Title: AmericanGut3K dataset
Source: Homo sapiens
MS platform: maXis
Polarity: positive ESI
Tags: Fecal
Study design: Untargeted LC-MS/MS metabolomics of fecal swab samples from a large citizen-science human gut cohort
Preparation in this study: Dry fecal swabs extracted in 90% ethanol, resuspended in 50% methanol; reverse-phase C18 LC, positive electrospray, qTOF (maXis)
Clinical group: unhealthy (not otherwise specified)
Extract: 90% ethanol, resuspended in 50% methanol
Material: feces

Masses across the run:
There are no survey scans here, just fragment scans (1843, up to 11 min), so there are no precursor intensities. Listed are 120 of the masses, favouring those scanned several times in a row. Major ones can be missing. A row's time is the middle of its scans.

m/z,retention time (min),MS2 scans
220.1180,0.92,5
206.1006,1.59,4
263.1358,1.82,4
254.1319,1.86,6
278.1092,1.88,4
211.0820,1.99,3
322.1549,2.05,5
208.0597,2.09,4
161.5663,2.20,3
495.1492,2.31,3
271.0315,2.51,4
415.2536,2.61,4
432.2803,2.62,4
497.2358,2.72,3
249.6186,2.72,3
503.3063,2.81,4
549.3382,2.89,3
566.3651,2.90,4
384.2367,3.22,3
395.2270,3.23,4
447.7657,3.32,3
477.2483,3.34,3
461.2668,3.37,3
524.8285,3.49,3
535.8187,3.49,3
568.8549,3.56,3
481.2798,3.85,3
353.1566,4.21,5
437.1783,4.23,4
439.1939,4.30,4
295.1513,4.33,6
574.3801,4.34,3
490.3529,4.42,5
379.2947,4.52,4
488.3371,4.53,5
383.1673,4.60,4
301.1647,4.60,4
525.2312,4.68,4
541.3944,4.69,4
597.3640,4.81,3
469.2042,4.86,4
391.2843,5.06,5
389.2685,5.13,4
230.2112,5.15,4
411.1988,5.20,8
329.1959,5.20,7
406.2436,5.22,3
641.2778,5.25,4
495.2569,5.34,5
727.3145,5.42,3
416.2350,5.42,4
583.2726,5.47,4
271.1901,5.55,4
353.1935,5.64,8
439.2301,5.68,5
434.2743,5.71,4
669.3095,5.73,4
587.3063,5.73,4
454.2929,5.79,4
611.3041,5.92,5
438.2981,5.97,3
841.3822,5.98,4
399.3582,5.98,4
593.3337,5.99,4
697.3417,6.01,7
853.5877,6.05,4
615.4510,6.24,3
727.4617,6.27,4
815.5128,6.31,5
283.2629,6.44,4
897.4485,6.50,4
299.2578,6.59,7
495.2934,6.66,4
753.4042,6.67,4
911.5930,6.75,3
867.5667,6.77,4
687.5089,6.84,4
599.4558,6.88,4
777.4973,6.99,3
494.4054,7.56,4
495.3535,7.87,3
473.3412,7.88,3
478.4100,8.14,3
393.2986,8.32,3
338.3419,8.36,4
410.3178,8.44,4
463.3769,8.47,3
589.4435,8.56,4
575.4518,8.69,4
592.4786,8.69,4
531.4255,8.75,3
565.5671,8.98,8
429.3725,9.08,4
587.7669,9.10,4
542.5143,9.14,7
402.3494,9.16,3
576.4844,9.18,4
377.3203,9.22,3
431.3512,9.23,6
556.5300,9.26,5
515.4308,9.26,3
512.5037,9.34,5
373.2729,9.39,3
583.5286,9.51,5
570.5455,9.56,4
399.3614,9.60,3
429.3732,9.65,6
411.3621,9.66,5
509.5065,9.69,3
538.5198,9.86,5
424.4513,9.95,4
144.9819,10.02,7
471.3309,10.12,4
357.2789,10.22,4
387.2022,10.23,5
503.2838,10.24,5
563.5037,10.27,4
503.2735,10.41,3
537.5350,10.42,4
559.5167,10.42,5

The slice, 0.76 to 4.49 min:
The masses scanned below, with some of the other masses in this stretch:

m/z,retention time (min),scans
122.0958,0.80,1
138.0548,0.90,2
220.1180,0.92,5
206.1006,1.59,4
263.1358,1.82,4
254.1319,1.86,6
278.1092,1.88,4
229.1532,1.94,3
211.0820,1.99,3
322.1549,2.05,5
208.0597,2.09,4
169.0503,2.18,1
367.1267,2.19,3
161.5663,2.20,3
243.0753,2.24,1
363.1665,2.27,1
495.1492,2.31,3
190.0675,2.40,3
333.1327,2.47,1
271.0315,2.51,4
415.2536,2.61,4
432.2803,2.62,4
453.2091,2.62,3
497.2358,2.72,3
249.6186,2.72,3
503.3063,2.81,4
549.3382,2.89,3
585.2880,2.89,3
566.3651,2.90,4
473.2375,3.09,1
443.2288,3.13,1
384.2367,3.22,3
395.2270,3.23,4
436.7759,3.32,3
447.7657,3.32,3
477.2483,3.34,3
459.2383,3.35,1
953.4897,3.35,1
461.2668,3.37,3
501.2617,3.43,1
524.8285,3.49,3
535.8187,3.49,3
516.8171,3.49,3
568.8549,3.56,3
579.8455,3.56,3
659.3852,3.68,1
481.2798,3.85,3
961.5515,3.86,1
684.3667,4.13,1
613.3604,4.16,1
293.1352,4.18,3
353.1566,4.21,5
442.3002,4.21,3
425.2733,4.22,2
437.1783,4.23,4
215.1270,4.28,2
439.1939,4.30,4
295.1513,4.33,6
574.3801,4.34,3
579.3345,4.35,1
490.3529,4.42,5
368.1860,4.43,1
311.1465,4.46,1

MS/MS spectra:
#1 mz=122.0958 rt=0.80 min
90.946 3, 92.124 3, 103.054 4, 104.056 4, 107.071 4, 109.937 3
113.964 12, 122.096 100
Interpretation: Ion formula probably C8H12N+. A better scan would help confirm this.

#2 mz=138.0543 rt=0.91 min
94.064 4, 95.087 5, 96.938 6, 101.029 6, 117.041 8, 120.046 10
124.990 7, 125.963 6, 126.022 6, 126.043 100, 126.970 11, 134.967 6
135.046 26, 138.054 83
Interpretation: Ion formula probably C7H8NO2+.

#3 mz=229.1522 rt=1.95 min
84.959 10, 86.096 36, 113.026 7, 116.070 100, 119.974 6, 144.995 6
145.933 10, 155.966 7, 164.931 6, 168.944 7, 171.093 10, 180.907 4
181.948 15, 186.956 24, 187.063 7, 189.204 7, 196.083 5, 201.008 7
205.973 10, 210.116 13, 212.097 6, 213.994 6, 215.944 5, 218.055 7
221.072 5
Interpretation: Small ions: 116.070 C5H10NO2+, 86.096 C5H12N+. No confident formula. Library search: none.

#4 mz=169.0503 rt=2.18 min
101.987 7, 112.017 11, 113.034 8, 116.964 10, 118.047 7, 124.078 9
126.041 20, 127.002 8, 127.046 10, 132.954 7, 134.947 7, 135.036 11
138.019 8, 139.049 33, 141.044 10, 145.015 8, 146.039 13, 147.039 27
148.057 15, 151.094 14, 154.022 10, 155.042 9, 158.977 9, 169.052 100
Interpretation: Small ions: 141.044 C9H5N2+, 127.002 C5H3O4+. No confident formula. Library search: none.

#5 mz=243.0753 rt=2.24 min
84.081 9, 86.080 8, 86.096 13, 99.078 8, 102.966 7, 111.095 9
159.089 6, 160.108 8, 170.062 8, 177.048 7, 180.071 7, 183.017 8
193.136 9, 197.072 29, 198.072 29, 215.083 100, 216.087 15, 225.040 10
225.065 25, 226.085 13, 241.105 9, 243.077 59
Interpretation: Precursor loses H2O to 225.065. Small ions: 86.096 C5H12N+, 84.081 C5H10N+. No confident formula. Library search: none.

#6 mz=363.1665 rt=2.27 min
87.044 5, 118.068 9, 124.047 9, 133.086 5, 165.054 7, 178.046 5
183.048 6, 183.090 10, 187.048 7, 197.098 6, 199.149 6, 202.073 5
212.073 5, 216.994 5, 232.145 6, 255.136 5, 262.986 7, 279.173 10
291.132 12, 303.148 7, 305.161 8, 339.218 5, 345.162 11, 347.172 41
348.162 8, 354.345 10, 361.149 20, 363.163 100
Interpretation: Small ions: 133.086 C6H13O3+, 87.044 C4H7O2+. No confident formula. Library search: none.

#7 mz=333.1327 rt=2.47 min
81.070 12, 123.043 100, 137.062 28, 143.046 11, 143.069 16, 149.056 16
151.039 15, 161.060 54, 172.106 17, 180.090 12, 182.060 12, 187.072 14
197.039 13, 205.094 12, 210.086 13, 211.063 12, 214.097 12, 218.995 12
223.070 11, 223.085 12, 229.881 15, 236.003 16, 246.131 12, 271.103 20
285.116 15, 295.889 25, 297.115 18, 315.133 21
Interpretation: Likely formula C18H20O6 ([M+H]+, ion C18H21O6+).

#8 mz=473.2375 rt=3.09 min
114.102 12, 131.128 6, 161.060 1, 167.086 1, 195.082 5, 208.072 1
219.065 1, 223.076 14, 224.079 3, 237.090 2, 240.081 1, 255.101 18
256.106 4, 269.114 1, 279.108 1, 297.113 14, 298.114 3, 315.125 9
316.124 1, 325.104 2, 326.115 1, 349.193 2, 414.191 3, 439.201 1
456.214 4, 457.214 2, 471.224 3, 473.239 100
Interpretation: Small ions: 131.128 C5H15N4+, 114.102 C5H12N3+. No confident formula. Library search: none.

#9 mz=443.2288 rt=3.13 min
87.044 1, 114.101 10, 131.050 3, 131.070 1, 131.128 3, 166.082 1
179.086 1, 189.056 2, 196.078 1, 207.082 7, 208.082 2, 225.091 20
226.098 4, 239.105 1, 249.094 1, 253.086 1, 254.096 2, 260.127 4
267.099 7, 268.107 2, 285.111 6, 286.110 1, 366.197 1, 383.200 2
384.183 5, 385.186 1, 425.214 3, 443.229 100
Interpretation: Likely formula C23H30N4O5 ([M+H]+, ion C23H31N4O5+). A better scan would help confirm this.

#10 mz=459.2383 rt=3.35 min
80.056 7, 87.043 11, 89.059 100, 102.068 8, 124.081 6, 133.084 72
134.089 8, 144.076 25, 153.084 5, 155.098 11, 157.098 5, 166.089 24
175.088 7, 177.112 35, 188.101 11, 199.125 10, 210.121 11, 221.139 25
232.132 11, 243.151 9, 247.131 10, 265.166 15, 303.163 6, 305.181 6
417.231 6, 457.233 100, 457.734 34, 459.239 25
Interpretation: Ion formula probably C26H35O7+. This ion alone may not settle the call.

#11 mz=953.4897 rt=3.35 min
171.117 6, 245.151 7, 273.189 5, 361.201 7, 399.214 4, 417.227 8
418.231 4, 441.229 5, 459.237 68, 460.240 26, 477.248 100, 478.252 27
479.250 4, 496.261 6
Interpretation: Ion formula probably C52H73O16+.

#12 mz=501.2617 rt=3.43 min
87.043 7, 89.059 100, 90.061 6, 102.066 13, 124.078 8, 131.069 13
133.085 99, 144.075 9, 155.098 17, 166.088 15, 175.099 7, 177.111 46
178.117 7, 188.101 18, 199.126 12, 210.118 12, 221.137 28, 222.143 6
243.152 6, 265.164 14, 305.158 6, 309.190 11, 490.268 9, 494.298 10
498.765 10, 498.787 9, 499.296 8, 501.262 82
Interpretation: Small ions: 144.075 C5H10N3O2+, 89.059 C4H9O2+. No confident formula. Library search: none.

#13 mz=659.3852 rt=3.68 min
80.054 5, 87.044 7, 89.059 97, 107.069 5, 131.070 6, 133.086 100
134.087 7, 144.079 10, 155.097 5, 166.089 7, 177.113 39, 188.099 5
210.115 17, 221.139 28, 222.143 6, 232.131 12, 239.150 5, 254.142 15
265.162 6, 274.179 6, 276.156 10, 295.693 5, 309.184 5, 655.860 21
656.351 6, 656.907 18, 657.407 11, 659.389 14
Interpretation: Small ions: 89.059 C4H9O2+, 87.044 C4H7O2+. No confident formula. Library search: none.

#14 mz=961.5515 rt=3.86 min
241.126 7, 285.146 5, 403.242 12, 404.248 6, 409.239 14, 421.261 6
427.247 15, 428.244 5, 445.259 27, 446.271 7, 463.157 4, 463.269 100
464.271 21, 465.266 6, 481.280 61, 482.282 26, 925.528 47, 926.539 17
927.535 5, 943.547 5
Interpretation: Precursor loses 2 H2O to 925.528. Ion formula probably C52H81O16+.

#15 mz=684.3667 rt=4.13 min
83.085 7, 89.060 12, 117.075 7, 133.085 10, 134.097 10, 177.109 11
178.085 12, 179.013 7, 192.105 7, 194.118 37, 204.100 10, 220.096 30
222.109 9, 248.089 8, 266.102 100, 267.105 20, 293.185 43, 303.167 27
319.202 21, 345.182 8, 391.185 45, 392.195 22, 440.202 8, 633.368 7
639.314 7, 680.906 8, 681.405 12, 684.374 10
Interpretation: Small ions: 134.097 C9H12N+, 89.060 C4H9O2+, 83.085 C6H11+. No confident formula. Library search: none.

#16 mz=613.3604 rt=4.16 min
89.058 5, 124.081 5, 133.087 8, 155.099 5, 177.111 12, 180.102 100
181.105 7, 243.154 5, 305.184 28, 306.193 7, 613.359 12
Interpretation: Ion formula probably C33H49N4O7+. A better scan would help confirm this.

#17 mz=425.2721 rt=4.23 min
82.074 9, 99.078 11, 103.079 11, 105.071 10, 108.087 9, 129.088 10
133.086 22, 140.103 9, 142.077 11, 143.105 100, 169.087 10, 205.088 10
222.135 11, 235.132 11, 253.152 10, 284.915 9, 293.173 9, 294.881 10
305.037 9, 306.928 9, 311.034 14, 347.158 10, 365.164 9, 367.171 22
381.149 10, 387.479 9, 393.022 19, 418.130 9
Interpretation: Ion formula probably C20H41O9+. A better scan would help confirm this.

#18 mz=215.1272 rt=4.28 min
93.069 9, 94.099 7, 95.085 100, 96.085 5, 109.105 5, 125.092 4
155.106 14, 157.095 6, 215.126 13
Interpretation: Precursor loses C2H4O2 to 155.106. Likely formula C11H18O4 ([M+H]+, ion C11H19O4+).
Chance of each structure for C11H18O4 [M+H]+: [2-(acetyloxymethyl)cyclopentyl]methyl acetate, CC(=O)OCC1CCCC1COC(C)=O, p=0.10; [1-(acetyloxymethyl)cyclopentyl]methyl acetate, CC(=O)OCC1(COC(C)=O)CCCC1, p=0.06; [(1R,2R)-2-acetyloxycycloheptyl] acetate, CC(=O)OC1CCCCCC1OC(C)=O, p=0.03; none of these, p=0.81

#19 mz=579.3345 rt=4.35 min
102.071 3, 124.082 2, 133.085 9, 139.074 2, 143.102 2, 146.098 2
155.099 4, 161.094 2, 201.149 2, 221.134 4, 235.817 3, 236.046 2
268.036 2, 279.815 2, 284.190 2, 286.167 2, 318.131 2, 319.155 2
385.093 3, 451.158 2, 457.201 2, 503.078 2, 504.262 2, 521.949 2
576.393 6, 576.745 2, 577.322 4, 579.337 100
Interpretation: The ion is C26H52NaO12+. This ion alone may not settle the call.

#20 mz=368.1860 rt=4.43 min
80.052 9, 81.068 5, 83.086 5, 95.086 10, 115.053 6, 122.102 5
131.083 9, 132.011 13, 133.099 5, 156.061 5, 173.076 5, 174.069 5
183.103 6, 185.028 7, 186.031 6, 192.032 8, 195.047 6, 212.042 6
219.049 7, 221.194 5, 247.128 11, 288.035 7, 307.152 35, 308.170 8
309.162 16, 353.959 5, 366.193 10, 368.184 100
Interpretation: Ion formula probably C22H26NO4+. A better scan would help confirm this.

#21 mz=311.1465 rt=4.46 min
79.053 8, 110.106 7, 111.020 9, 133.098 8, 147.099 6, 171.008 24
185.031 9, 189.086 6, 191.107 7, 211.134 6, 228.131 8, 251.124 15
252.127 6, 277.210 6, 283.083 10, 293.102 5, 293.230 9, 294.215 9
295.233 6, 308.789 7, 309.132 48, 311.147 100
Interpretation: Precursor loses C2H4O2 to 251.124. Ion formula probably C14H24NaO6+.

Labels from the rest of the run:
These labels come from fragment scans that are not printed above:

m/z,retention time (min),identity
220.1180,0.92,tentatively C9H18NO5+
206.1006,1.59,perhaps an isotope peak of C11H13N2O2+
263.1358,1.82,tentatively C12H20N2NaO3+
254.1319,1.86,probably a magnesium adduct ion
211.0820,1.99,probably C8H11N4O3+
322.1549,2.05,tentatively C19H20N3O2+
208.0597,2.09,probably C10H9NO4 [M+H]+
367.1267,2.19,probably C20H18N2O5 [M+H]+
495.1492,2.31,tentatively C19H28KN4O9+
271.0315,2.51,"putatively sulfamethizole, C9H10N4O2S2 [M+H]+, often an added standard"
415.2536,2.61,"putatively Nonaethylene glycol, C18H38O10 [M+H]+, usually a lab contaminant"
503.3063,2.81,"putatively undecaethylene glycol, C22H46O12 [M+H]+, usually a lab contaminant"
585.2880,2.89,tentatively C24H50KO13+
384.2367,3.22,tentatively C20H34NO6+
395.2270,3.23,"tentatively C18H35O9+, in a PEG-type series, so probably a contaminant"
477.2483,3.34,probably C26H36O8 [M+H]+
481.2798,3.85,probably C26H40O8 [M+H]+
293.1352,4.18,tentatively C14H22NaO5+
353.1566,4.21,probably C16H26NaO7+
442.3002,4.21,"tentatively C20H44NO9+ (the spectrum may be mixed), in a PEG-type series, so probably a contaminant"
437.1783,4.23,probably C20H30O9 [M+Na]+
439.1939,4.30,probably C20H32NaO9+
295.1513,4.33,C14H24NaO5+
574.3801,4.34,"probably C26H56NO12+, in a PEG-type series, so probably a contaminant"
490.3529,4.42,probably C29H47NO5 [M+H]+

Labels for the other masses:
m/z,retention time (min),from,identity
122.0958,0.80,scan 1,tentatively C8H12N+
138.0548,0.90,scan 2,tentatively C7H8NO2+
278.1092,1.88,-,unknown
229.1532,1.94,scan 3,unknown
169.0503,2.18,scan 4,unknown
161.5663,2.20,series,"likely a PEG-type polymer or detergent, in a series 44.026 Da apart in neutral mass"
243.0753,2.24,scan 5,unknown
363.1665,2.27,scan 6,unknown
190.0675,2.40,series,"likely a PEG-type polymer or detergent, in a series 44.026 Da apart in neutral mass"
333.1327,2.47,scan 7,probably C18H20O6 [M+H]+
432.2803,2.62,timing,"probably [M+NH4]+ of the molecule that gives 415.2536 (putatively Nonaethylene glycol), usually a lab contaminant"
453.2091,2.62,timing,"probably [M+K]+ of the molecule that gives 415.2536 (putatively Nonaethylene glycol), usually a lab contaminant"
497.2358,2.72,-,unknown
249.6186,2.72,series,"likely a PEG-type polymer or detergent, in a series 44.026 Da apart in neutral mass"
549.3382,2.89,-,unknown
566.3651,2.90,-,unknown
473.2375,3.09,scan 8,unknown
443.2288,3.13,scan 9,probably C23H30N4O5 [M+H]+
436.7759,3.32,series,"likely a PEG-type polymer or detergent, in a series 44.026 Da apart in neutral mass"
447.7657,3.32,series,"likely a PEG-type polymer or detergent, in a series 44.026 Da apart in neutral mass"
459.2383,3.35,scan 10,tentatively C26H35O7+
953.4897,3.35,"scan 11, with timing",probably [2M+H]+ of the molecule that gives 477.2483 (C26H36O8)
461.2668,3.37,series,"likely a PEG-type polymer or detergent, in a series 44.026 Da apart in neutral mass"
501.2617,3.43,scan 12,unknown
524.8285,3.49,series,"likely a PEG-type polymer or detergent, in a series 44.026 Da apart in neutral mass"
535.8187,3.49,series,"likely a PEG-type polymer or detergent, in a series 44.026 Da apart in neutral mass"
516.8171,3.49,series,"likely a PEG-type polymer or detergent, in a series 44.026 Da apart in neutral mass"
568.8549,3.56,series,"likely a PEG-type polymer or detergent, in a series 44.026 Da apart in neutral mass"
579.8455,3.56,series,"likely a PEG-type polymer or detergent, in a series 44.026 Da apart in neutral mass"
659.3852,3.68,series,"likely a PEG-type polymer or detergent, in a series 44.026 Da apart in neutral mass"
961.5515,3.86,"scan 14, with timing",probably [2M+H]+ of the molecule that gives 481.2798 (C26H40O8)
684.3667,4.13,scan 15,unknown
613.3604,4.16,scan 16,tentatively C33H49N4O7+
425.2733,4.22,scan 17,"tentatively C20H41O9+, in a PEG-type series, so probably a contaminant"
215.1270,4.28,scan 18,probably C11H18O4 [M+H]+
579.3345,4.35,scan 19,probably C26H52NaO12+
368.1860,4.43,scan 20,tentatively C22H26NO4+
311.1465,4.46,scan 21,tentatively C14H24NaO6+

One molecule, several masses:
- At 2.61 min, 3 masses probably come from one molecule, putatively Nonaethylene glycol (C18H38O10), usually a lab contaminant: 415.2536 [M+H]+, 432.2803 [M+NH4]+ and 453.2091 [M+K]+.
- At 3.34 min, 2 masses probably come from one molecule, C26H36O8: 477.2483 [M+H]+ and 953.4897 [2M+H]+.
- At 3.85 min, 2 masses probably come from one molecule, C26H40O8: 481.2798 [M+H]+ and 961.5515 [2M+H]+.